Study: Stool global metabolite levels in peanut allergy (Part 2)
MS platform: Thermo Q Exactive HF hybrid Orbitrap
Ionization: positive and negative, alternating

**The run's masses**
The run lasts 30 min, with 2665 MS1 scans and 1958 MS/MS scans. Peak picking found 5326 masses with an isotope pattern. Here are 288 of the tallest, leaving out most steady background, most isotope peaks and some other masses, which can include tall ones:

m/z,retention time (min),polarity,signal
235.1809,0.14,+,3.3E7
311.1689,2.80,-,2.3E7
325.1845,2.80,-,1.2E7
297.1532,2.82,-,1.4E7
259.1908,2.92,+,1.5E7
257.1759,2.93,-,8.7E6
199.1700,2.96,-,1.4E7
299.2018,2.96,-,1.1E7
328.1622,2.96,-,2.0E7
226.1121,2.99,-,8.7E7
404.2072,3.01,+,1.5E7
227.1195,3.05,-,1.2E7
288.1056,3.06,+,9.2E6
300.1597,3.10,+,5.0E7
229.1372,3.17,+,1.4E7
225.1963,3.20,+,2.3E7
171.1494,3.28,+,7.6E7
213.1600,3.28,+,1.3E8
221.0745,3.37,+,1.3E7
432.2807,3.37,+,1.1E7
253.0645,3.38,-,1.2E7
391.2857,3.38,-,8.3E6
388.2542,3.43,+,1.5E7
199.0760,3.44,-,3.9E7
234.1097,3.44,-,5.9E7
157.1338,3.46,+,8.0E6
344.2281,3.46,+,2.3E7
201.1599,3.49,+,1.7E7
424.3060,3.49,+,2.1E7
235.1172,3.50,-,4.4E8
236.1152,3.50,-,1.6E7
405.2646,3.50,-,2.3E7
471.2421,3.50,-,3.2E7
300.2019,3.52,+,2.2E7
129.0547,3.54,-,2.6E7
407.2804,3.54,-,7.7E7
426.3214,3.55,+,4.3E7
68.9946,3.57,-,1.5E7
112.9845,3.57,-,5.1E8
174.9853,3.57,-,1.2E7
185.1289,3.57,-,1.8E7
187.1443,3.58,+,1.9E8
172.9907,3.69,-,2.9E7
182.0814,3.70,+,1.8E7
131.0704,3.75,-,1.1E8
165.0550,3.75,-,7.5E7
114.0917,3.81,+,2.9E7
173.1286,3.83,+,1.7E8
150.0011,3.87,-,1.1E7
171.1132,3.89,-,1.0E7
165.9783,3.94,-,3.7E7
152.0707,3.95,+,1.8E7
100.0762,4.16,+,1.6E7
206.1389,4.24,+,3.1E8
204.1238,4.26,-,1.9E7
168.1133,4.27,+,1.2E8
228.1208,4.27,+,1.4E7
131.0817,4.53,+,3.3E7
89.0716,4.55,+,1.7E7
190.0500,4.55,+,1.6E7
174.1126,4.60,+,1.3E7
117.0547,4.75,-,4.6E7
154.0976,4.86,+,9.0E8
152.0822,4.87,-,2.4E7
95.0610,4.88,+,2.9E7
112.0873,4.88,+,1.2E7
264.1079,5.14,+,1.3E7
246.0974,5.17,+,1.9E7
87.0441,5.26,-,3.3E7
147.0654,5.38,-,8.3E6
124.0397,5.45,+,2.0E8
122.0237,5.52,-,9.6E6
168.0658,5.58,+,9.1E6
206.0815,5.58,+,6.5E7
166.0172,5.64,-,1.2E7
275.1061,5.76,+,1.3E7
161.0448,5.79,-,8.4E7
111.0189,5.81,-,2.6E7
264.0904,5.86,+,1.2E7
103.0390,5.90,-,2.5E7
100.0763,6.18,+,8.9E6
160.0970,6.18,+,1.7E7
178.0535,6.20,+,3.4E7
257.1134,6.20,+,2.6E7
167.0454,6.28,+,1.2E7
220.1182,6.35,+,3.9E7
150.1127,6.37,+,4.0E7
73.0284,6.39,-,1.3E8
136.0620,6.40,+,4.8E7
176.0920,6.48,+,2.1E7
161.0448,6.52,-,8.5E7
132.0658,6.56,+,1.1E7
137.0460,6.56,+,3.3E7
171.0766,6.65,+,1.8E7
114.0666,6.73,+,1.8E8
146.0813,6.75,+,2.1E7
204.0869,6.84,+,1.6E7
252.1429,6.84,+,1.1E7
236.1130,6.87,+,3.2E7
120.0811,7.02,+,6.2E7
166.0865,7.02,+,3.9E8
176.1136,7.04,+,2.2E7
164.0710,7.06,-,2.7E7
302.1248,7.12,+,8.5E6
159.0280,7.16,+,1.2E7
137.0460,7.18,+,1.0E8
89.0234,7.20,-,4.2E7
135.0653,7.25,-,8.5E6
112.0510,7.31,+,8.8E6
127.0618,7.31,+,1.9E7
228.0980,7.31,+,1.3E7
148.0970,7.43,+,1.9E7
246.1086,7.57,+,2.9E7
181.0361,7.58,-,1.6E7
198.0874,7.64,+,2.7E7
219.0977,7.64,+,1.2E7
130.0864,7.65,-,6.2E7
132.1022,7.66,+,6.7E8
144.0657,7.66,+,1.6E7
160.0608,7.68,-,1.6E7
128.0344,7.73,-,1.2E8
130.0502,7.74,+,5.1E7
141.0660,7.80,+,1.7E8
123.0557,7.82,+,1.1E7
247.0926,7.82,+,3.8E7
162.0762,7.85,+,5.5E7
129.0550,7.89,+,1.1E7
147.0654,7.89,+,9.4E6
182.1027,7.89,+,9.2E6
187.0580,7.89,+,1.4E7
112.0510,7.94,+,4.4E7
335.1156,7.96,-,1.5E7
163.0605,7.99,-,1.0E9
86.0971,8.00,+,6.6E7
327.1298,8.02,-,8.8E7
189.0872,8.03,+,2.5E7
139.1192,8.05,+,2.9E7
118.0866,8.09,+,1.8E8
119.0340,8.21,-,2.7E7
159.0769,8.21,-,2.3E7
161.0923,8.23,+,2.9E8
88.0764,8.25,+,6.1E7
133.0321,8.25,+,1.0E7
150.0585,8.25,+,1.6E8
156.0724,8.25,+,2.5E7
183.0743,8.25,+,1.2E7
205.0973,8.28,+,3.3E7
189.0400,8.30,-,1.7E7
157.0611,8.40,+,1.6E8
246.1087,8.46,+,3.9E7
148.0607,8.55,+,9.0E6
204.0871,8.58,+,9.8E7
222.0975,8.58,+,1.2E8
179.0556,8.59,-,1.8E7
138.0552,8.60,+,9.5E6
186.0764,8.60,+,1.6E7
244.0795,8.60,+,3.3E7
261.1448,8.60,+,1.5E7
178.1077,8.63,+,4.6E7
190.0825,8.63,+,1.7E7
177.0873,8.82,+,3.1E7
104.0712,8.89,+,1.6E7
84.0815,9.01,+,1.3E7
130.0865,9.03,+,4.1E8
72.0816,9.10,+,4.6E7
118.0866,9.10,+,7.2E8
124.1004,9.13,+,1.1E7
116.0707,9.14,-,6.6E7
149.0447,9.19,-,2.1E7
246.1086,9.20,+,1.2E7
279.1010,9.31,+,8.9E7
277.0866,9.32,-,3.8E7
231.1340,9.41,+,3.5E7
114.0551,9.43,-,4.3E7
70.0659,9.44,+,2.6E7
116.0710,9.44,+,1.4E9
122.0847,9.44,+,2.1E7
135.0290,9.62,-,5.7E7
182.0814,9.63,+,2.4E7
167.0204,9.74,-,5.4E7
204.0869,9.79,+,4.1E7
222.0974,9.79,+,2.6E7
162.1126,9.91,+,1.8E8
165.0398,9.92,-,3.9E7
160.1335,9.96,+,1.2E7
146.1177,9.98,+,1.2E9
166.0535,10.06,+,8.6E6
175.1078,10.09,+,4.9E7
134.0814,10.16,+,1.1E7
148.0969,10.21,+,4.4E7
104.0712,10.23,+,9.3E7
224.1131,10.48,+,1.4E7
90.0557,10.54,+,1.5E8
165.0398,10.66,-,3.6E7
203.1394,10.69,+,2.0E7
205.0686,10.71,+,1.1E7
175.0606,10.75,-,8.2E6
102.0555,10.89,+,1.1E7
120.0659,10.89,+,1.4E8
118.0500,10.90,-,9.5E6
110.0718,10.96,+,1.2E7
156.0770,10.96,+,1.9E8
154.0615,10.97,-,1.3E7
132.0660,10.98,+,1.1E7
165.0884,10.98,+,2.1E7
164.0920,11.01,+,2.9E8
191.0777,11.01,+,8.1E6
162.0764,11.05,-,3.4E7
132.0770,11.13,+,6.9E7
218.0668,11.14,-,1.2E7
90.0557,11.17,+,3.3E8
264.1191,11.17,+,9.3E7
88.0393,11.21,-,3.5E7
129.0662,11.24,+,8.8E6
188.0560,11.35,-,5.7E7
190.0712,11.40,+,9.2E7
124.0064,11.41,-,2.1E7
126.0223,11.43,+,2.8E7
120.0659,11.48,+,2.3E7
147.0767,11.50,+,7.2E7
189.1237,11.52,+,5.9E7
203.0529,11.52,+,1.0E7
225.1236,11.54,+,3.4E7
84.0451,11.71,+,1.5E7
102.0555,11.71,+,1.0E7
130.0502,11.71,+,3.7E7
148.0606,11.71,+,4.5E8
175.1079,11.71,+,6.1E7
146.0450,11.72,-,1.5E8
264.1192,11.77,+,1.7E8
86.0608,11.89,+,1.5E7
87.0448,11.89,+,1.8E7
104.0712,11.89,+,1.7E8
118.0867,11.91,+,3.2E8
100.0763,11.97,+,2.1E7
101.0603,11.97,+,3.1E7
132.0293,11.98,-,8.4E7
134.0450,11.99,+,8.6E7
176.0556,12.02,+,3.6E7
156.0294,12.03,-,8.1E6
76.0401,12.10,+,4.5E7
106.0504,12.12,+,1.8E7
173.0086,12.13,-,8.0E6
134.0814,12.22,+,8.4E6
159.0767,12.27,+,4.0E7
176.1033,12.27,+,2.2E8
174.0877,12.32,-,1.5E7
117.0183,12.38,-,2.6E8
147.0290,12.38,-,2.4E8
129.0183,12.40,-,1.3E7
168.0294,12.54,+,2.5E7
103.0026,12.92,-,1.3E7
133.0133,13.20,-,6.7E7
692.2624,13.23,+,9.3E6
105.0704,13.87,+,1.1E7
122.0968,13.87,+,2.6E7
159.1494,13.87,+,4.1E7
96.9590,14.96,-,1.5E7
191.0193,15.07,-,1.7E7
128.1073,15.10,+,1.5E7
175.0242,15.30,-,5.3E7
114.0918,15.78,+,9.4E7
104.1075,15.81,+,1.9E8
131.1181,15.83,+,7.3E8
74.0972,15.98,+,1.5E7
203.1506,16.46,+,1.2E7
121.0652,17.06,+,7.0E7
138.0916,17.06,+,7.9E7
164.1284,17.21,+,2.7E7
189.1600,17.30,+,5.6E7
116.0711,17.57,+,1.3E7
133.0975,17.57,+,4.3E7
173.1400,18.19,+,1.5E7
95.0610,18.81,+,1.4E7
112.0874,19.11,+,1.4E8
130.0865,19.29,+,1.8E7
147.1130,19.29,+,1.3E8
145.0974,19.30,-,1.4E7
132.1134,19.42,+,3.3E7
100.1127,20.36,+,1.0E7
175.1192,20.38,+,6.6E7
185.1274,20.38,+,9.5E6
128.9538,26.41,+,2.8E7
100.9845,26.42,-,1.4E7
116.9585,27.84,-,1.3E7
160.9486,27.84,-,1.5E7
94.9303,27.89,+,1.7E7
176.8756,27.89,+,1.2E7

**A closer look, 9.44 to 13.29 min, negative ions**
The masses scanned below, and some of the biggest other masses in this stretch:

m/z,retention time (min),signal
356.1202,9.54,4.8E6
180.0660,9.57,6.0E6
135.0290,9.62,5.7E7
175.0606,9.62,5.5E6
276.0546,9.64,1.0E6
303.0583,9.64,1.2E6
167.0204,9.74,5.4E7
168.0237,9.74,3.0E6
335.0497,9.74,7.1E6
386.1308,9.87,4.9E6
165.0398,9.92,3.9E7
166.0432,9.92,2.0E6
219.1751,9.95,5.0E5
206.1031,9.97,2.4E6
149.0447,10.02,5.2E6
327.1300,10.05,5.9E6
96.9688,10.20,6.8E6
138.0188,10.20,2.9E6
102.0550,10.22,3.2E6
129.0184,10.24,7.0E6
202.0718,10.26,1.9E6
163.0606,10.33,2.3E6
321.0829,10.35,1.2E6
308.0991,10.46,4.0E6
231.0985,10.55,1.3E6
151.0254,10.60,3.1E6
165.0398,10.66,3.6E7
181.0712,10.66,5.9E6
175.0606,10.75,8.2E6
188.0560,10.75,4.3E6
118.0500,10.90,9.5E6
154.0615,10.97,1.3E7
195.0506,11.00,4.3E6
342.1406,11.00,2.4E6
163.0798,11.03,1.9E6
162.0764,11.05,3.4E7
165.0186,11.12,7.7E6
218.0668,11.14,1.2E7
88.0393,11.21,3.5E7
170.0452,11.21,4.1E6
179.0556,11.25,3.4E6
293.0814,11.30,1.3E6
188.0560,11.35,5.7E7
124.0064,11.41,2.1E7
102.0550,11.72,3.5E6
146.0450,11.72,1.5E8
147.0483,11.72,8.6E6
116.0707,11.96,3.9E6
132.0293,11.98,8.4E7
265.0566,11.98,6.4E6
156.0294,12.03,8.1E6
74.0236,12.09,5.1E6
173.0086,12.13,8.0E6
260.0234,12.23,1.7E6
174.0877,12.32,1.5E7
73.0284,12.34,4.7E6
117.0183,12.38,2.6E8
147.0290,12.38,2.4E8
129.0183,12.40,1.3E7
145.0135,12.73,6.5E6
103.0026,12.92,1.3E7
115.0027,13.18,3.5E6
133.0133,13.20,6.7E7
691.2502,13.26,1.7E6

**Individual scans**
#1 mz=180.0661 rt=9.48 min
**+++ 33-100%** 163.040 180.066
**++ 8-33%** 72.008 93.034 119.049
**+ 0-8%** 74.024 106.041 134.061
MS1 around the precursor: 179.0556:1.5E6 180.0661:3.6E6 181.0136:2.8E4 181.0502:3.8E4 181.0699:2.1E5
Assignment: [M-H]- of Tyrosine (C9H11NO3); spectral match. NC(Cc1ccc(O)cc1)C(=O)O.
Peaks: 119.049 = C8H7O- loss of CH3NO2; 134.061 = C8H8NO- loss of CH2O2; 163.040 = C9H7O3- loss of NH3; 180.066 = C9H10NO3- (precursor)

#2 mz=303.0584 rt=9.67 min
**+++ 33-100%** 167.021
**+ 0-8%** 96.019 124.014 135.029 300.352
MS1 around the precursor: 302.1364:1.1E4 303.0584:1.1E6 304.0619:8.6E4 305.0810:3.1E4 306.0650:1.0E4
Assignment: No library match. Formula candidates: C9H11N4O8- 0.35.

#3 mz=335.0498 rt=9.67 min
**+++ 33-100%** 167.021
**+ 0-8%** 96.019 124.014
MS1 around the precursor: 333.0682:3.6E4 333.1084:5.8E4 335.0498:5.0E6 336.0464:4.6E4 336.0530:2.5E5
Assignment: The ion is C10H7N8O6-.
Peaks: 167.021 = C5H3N4O3- loss of C5H4N4O3

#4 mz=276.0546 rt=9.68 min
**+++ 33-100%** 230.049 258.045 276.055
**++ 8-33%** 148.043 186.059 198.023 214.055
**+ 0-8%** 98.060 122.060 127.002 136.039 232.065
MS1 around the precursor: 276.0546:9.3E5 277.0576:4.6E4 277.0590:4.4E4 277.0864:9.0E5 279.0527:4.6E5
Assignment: Best ion formula, uncertain: C10H14NO6S-.
Peaks: 148.043 = C5H10NO2S- loss of C5H4O4; 186.059 = C8H12NO2S- loss of C2H2O4; 198.023 = C8H8NO3S- loss of C2H6O3; 214.055 = C9H12NO3S- loss of CH2O3; 230.049 = C9H12NO4S- loss of CH2O2; 258.045 = C10H12NO5S- loss of H2O; 276.055 = C10H14NO6S- (precursor)

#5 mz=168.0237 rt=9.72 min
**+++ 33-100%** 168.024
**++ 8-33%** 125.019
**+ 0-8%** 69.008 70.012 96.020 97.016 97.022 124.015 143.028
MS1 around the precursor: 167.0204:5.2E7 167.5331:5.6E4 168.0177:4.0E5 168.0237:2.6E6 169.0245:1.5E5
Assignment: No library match. No confident formula. Losses from the precursor: HNCO to 125.019. Small ions: 96.020 C3H2N3O-.

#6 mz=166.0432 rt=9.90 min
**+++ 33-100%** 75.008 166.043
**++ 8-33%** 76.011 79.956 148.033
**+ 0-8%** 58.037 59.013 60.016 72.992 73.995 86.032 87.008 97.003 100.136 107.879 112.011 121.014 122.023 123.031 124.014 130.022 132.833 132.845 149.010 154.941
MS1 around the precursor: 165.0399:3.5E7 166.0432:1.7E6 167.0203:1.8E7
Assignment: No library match. No confident formula. Losses from the precursor: H2O to 148.033, 2 H2O to 130.022.

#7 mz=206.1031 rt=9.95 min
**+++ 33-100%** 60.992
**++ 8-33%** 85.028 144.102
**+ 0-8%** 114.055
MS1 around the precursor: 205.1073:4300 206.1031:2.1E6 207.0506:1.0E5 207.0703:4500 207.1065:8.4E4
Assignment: Best ion formula, uncertain: C8H16NO5-. Another ion of the same compound would help confirm this.

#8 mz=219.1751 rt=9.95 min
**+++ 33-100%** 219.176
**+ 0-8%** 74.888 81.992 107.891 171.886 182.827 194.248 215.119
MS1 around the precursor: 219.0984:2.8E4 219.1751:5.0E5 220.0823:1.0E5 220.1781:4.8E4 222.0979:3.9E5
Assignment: Best ion formula, uncertain: C15H23O-. A better scan would help confirm this.

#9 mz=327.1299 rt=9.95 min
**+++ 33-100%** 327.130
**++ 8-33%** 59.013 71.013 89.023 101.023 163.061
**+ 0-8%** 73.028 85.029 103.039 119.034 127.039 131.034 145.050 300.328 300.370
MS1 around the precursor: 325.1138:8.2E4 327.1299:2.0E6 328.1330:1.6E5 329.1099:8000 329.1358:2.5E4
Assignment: The ion is C12H23O10-.

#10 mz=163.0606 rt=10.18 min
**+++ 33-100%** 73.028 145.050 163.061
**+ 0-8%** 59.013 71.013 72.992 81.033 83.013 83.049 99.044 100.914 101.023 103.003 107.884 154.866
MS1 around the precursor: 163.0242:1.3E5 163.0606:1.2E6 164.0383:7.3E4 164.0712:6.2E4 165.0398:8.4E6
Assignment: Best ion formula, uncertain: C6H11O5-. This spectrum alone may not be enough to confirm it.

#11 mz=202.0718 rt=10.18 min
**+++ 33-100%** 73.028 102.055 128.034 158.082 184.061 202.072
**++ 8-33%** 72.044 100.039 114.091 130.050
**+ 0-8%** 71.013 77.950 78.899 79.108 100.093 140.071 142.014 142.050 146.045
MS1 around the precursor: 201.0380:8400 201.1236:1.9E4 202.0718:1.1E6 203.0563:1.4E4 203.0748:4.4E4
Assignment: The ion is C8H12NO5-. A better scan would help confirm this.

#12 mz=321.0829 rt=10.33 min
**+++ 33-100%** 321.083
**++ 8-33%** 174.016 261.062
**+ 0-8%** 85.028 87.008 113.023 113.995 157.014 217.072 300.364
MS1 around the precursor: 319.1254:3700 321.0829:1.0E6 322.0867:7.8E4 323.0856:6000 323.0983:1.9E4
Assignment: The ion is C12H17O10-.
Peaks: 87.008 = C3H3O3-; 157.014 = C6H5O5- loss of C6H12O5; 174.016 = C6H6O6-•; 217.072 = C9H13O6- loss of C3H4O4; 261.062 = C10H13O8- loss of C2H4O2; 321.083 = C12H17O10- (precursor)

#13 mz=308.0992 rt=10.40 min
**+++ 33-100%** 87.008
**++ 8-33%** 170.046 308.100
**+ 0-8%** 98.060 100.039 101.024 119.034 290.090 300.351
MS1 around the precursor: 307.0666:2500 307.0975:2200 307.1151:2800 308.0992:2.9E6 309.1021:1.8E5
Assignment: Best ion formula, uncertain: C11H18NO9-. Another ion of the same compound would help confirm this.

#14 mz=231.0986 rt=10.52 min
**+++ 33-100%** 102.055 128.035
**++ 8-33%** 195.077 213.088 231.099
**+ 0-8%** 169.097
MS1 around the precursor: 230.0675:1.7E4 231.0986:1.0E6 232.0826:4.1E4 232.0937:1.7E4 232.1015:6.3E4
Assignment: The ion is C9H15N2O5-.
Peaks: 102.055 = C4H8NO2- loss of C5H7NO3; 128.035 = C5H6NO3- loss of C4H9NO2; 195.077 = C9H11N2O3- loss of 2 H2O; 213.088 = C9H13N2O4- loss of H2O; 231.099 = C9H15N2O5- (precursor)

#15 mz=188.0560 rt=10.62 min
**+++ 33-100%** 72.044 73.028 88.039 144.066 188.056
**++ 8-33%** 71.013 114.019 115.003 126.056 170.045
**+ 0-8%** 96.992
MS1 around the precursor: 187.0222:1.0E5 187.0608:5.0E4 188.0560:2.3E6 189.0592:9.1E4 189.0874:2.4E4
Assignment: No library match. No confident formula. Losses from the precursor: H2O to 170.045, CO2 to 144.066.

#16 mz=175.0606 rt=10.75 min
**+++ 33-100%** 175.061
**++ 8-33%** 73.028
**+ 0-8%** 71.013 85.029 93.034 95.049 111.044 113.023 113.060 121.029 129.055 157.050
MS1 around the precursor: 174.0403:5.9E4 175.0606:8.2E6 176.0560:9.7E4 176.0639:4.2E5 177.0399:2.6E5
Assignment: Best ion formula, uncertain: C7H11O5-. A better scan would help confirm this.

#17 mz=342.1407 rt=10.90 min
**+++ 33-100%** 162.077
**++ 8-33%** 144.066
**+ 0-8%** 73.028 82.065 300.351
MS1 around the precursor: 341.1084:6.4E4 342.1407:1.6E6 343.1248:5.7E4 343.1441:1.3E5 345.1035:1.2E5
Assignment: Best ion formula, uncertain: C12H24NO10-. Another ion of the same compound would help confirm this.
Peaks: 144.066 = C6H10NO3- loss of C6H14O7; 162.077 = C6H12NO4- loss of C6H12O6

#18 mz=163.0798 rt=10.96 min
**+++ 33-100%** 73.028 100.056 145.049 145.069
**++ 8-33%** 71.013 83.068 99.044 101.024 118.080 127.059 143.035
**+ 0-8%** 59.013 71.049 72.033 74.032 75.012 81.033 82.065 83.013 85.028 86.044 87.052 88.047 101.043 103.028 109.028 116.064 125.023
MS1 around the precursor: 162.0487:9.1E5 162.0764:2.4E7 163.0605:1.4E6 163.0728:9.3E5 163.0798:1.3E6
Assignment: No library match. No confident formula. Losses from the precursor: H2O to 145.069. The spectrum may be mixed.

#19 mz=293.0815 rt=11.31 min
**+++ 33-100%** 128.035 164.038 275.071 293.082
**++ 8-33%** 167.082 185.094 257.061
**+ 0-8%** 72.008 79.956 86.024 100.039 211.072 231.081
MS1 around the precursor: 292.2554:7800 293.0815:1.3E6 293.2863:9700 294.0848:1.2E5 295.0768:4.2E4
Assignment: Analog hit: gamma-Glutamylmethionine | CSCCC(N=C(O)CCC(N)C(=O)O)C(=O)O | [M-H]- | delta +15.9949 | +O. So [M-H]- of C10H18N2O6S. Likely change: an extra oxygen (hydroxylated or oxidized form).
Peaks: 128.035 = C5H6NO3- loss of C5H11NO3S; 164.038 = C5H10NO3S- loss of C5H7NO3; 167.082 = C8H11N2O2- loss of C2H6O4S; 211.072 = C9H11N2O4-; 231.081 = C9H15N2O3S- loss of CH2O3; 257.061 = C10H13N2O4S- loss of 2 H2O; 275.071 = C10H15N2O5S- loss of H2O; 293.082 = C10H17N2O6S- (precursor)

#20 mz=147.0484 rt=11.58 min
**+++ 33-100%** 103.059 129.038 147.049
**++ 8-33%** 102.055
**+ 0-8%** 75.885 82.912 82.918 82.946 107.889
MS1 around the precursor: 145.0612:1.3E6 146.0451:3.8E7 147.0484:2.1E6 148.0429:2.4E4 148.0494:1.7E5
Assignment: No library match. Formula candidates: C6H11O2S- 0.89. If right, neutral C6H12O2S, [M-H]-. If C6H11O2S-: assigned product ions: 129.038 C6H9OS-, 103.059 C5H11S-. Losses from the precursor: H2O to 129.038, CO2 to 103.059.

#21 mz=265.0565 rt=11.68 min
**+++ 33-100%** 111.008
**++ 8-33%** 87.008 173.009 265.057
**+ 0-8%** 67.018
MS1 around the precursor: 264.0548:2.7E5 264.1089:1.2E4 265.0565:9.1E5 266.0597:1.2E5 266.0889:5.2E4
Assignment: Ion C9H13O9-, likely [M-H]- of C9H14O9; structure open.

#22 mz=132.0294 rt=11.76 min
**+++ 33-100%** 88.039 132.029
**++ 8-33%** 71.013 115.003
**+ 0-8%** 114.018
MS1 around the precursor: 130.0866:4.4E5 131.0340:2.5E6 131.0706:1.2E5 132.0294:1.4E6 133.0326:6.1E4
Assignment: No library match. No confident formula. Losses from the precursor: NH3 to 115.003, CO2 to 88.039. Small ions: 115.003 C4H3O4-.

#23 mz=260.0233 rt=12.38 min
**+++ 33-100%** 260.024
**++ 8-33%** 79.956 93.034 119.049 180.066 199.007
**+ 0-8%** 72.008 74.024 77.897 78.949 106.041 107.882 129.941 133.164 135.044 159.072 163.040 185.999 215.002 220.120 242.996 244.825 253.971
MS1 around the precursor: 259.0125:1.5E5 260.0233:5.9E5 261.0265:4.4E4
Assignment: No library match. No confident formula. Losses from the precursor: CH3NO to 215.002, SO3 to 180.066.

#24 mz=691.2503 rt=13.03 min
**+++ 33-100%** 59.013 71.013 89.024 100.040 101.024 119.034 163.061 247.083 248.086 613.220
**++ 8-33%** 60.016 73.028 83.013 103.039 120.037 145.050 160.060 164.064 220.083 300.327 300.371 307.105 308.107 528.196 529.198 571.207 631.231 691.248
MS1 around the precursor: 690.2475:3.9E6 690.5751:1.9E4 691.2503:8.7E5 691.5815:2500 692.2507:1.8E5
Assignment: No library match. Formula candidates: C28H43N4O14S- 0.08. Losses from the precursor: C2H4O2 to 631.231, C6H10O5 to 529.198.

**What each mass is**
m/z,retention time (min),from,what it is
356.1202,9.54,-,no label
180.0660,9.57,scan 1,"putatively Tyrosine, C9H11NO3 [M-H]-"
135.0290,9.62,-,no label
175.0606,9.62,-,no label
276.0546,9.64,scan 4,tentatively C10H14NO6S-
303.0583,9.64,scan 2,no label
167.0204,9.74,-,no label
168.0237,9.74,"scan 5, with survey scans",probably an isotope peak of 167.0204
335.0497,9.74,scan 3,C10H7N8O6-
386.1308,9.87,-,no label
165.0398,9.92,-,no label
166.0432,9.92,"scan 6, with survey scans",probably an isotope peak of 165.0398
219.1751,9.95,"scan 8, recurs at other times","tentatively C15H23O- (perhaps background, or a peak's tail)"
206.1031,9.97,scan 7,tentatively C8H16NO5-
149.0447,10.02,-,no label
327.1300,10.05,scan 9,probably C12H23O10-
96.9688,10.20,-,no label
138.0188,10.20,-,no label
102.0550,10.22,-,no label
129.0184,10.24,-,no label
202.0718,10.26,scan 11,probably C8H12NO5-
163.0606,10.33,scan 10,tentatively C6H11O5-
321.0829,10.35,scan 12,C12H17O10-
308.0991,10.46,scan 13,tentatively C11H18NO9-
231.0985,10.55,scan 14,C9H15N2O5-
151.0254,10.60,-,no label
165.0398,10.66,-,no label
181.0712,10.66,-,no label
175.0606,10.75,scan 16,tentatively C7H11O5-
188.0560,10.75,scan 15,no label
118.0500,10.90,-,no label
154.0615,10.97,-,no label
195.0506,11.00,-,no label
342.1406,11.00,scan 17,tentatively C12H24NO10-
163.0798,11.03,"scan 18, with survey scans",probably an isotope peak of 162.0764
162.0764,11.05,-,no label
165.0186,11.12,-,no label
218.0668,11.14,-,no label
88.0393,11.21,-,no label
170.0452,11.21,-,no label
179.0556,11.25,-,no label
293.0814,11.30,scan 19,probably C10H18N2O6S [M-H]-
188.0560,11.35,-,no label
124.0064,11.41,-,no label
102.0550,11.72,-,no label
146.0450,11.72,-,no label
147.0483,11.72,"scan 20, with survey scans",probably an isotope peak of 146.0450
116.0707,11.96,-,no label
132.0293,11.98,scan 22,no label
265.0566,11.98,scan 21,probably C9H14O9 [M-H]-
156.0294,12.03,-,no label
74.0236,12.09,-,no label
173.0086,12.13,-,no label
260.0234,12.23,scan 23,no label
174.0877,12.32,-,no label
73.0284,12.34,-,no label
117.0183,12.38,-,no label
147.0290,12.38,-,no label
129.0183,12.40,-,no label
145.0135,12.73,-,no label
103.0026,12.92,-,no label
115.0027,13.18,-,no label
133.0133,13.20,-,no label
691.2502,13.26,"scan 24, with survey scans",probably an isotope peak of 690.2474